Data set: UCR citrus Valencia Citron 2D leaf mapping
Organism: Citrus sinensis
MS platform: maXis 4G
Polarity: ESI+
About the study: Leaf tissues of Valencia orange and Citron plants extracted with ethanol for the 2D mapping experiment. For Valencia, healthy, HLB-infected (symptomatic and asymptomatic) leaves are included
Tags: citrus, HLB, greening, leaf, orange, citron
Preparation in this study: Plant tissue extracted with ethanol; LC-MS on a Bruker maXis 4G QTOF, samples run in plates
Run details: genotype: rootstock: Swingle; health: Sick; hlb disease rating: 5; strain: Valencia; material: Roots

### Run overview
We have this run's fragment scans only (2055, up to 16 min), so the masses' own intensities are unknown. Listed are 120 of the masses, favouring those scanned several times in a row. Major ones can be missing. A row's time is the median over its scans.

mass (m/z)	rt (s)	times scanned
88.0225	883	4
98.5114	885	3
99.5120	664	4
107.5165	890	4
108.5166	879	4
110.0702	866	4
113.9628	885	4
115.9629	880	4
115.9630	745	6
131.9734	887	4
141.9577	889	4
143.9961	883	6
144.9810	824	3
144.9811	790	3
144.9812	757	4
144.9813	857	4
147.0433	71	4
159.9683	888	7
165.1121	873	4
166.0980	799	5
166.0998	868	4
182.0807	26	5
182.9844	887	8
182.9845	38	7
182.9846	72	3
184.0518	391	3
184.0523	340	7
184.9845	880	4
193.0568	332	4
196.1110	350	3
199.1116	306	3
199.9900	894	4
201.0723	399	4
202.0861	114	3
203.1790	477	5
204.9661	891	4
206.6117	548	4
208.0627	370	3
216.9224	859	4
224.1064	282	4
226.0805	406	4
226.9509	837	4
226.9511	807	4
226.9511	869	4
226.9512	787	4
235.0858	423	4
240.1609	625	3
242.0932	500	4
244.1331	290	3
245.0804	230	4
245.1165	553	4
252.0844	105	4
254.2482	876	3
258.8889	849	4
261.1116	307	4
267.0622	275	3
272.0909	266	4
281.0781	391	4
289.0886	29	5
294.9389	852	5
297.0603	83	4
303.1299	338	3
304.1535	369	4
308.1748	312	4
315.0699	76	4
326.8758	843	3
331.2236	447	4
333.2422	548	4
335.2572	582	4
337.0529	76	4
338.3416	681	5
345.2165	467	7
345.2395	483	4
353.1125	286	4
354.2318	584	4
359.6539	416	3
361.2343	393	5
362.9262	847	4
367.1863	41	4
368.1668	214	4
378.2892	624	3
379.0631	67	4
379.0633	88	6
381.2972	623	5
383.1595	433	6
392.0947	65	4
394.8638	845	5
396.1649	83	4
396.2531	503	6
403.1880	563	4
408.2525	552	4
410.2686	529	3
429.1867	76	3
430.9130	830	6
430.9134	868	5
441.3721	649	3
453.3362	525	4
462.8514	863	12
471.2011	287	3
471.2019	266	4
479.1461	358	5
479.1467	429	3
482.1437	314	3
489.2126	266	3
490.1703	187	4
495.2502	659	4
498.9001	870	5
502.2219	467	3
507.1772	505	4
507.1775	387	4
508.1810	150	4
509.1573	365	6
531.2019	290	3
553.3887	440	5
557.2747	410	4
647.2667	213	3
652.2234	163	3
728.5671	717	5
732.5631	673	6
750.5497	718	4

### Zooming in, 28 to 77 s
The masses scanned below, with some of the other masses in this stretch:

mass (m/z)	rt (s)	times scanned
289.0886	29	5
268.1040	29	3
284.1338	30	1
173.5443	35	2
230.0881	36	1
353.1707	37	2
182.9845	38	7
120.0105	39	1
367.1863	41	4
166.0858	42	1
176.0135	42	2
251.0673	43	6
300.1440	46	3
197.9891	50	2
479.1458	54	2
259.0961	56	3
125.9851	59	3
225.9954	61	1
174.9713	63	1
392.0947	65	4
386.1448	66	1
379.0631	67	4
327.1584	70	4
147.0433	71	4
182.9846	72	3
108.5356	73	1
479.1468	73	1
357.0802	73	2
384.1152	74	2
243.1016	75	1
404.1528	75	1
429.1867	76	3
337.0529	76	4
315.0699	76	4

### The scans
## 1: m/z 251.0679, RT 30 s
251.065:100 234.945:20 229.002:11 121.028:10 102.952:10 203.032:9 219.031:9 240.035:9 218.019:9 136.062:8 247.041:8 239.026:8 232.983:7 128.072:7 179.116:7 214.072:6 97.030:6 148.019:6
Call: Composition C14H12NaO3+; not identified further. This ion alone may not settle the call.

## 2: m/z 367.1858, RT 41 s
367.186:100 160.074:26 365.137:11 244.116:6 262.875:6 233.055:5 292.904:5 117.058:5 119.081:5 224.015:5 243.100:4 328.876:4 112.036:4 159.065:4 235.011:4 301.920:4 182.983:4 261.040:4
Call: Composition C18H27N2O6+; not identified further. This scan alone may not settle the call.

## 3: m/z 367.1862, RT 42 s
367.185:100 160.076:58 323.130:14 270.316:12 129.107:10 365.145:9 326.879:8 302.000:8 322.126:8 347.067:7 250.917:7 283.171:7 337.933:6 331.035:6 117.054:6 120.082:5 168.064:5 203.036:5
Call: Composition C18H27N2O6+; not identified further. This scan alone may not settle the call.

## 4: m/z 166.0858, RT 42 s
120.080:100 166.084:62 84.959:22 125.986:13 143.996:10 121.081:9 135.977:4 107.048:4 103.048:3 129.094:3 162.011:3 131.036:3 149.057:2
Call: Neutral losses: CH2O2 to 120.080. Ranked ion formulas (unconfirmed): C9H12NO2+, score 0.61. If right, neutral C9H11NO2, [M+H]+.

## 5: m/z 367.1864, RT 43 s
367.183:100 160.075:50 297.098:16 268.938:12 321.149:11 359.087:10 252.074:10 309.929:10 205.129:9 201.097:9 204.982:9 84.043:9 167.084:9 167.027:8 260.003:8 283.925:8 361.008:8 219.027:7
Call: Composition C18H27N2O6+; not identified further. This scan alone may not settle the call.

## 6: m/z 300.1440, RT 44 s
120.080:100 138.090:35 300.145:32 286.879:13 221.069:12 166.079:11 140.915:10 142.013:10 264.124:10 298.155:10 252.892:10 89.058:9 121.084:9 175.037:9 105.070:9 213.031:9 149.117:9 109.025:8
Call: Tentative composition C14H22NO6+.
Candidates for C14H21NO6 [M+H]+, with the chance of each: Cc1ccc(NOC2OC(CO)C(O)C(O)C2O)cc1C, p=0.09 | CC(=O)OC1CN2CCCC(OC(C)=O)C2C1OC(C)=O, p=0.08 | something else, p=0.83
Peak formulas, by exact mass: 300.145 precursor | 264.124 C14H18NO4+ loss of 2 H2O | 149.117 C7H17O3+ | 142.013 C5H4NO4+ | 138.090 C8H12NO+ | 120.080 C8H10N+ | 105.070 C8H9+

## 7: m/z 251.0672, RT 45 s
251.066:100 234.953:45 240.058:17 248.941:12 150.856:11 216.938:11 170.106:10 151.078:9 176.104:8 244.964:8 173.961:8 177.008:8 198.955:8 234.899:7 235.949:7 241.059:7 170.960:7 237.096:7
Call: Tentative composition C14H12NaO3+. This ion alone may not settle the call.

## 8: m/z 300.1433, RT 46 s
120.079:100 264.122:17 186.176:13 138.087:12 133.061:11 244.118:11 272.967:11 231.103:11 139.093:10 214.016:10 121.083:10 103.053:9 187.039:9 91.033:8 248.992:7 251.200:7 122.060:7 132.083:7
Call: Tentative composition C14H22NO6+.
Peak formulas, by exact mass: 264.122 C14H18NO4+ loss of 2 H2O | 244.118 C11H18NO5+ loss of C3H4O | 187.039 C11H7O3+ | 122.060 C7H8NO+ | 120.079 C8H10N+ | 103.053 C8H7+

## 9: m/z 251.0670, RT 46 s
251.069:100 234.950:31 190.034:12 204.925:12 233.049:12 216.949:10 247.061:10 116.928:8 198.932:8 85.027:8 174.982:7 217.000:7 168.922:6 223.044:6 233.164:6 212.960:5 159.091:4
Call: Tentative composition C14H12NaO3+. This ion alone may not settle the call.

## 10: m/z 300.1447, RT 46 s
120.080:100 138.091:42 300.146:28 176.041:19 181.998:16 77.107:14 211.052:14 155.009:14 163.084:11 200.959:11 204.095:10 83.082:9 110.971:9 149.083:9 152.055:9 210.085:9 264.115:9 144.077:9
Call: Tentative composition C14H22NO6+. This scan alone may not settle the call.
Candidates for C14H21NO6 [M+H]+, with the chance of each: CC(=O)OC1CN2CCCC(OC(C)=O)C2C1OC(C)=O, p=0.11 | something else, p=0.89
Peak formulas, by exact mass: 300.146 precursor | 152.055 C4H10NO5+ | 138.091 C8H12NO+ | 120.080 C8H10N+

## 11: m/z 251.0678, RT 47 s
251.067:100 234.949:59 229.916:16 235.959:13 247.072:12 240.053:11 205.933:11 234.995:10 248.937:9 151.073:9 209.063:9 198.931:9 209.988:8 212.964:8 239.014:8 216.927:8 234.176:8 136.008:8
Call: Tentative composition C14H12NaO3+. This ion alone may not settle the call.

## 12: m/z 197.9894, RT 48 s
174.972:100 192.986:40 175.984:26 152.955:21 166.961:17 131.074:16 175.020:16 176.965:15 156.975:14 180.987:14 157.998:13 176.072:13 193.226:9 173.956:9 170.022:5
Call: Reads as inorganic or metal-containing ion. This scan alone may not settle the call.

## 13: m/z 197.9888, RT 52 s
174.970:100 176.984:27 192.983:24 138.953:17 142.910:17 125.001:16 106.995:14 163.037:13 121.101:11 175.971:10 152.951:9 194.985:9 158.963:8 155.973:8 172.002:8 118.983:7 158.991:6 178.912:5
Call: Reads as inorganic or metal-containing ion. This scan alone may not settle the call.

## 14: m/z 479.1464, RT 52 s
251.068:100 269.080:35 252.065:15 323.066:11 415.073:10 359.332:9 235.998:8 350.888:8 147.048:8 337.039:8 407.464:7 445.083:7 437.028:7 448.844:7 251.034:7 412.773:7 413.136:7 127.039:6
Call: Tentative composition C28H24NaO6+. This scan alone may not settle the call.
Peak formulas, by exact mass: 323.066 C20H12NaO3+ | 251.068 C14H12NaO3+ | 127.039 C6H7O3+

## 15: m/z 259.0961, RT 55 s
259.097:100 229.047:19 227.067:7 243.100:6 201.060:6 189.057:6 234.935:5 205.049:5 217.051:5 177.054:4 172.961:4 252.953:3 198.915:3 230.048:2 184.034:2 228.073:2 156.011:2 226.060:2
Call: Composition C15H15O4+; not identified further.

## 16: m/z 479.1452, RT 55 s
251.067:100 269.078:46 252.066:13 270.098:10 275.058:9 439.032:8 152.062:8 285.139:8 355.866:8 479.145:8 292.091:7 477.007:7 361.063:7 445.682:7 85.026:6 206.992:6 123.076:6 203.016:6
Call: Composition C28H24NaO6+; not identified further. This scan alone may not settle the call.
Peak formulas, by exact mass: 479.145 precursor | 269.078 C14H14NaO4+ | 251.067 C14H12NaO3+ | 85.026 C2H6NaO2+

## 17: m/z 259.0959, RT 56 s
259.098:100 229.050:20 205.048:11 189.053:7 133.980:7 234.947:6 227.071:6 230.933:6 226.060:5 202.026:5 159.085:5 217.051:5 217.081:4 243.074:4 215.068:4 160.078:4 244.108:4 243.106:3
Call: Tentative composition C15H15O4+.

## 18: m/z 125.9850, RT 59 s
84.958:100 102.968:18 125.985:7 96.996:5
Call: Likely calcium adduct ion: CaC3H4NO2+. This scan alone may not settle the call.

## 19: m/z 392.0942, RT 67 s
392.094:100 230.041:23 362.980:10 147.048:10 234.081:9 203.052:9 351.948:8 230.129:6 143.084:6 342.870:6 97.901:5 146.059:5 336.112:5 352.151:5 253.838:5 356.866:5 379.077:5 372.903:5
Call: Composition C16H19NNaO9+; not identified further. This scan alone may not settle the call.

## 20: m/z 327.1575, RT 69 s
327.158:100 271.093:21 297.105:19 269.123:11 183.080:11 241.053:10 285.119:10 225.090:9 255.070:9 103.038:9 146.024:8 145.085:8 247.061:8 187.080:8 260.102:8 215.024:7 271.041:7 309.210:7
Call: Tentative composition C20H23O4+. This scan alone may not settle the call.

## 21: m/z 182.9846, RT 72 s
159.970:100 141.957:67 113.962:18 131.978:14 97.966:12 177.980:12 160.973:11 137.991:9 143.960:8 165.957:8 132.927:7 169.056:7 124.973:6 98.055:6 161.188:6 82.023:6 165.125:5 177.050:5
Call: Reads as inorganic or metal-containing ion.

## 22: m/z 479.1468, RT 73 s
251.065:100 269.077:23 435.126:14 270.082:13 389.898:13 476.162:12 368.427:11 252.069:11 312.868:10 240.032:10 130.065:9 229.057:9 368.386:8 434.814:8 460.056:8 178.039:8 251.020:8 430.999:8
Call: Composition C28H24NaO6+; not identified further. This scan alone may not settle the call. Much of the strong signal is not assigned to this ion.

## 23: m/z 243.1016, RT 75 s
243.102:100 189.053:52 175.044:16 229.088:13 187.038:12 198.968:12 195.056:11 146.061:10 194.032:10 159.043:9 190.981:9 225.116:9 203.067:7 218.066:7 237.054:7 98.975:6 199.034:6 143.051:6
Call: Composition C15H15O3+; not identified further.

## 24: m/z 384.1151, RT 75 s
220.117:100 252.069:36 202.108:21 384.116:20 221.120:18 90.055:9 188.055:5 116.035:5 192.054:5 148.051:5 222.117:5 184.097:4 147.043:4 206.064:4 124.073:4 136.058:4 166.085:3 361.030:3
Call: Composition C14H18N5O8+; not identified further.

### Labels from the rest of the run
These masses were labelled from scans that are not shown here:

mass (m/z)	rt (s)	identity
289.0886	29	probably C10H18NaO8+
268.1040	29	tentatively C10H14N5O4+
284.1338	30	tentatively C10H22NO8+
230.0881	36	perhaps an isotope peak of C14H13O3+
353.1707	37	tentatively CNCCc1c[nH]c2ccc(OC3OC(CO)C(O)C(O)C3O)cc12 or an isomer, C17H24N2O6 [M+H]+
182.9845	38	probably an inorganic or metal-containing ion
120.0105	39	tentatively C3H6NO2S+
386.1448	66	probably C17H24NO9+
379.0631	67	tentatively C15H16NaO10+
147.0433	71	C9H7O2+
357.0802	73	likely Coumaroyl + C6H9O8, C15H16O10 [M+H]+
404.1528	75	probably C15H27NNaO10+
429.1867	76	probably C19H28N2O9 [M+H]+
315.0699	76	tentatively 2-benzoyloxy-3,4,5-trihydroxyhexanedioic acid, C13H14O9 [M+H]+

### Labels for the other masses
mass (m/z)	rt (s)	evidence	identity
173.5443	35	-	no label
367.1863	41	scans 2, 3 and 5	probably C18H27N2O6+
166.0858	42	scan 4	no label
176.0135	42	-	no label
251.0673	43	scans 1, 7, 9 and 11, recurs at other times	probably C14H12NaO3+ (perhaps background, or a peak's tail)
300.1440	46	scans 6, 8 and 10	tentatively C14H22NO6+
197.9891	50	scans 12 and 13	probably an inorganic or metal-containing ion
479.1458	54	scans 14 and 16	tentatively C28H24NaO6+
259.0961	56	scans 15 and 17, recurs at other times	probably C15H15O4+ (perhaps background, or a peak's tail)
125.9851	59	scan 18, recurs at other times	probably a calcium adduct ion (perhaps background, or a peak's tail)
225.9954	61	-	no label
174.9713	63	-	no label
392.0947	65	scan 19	probably C16H19NNaO9+
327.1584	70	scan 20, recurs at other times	tentatively C20H23O4+ (perhaps background, or a peak's tail)
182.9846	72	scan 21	probably an inorganic or metal-containing ion
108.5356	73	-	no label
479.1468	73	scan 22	probably C28H24NaO6+ (the spectrum may be mixed)
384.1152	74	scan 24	probably C14H18N5O8+
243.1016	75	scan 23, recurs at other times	probably C15H15O3+ (perhaps background, or a peak's tail)
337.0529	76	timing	probably [M+Na]+ of the molecule that gives 315.0699 (C13H14O9)

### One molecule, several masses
- At 76 s, 2 masses probably come from one molecule, tentatively 2-benzoyloxy-3,4,5-trihydroxyhexanedioic acid (C13H14O9): 315.0699 [M+H]+ and 337.0529 [M+Na]+.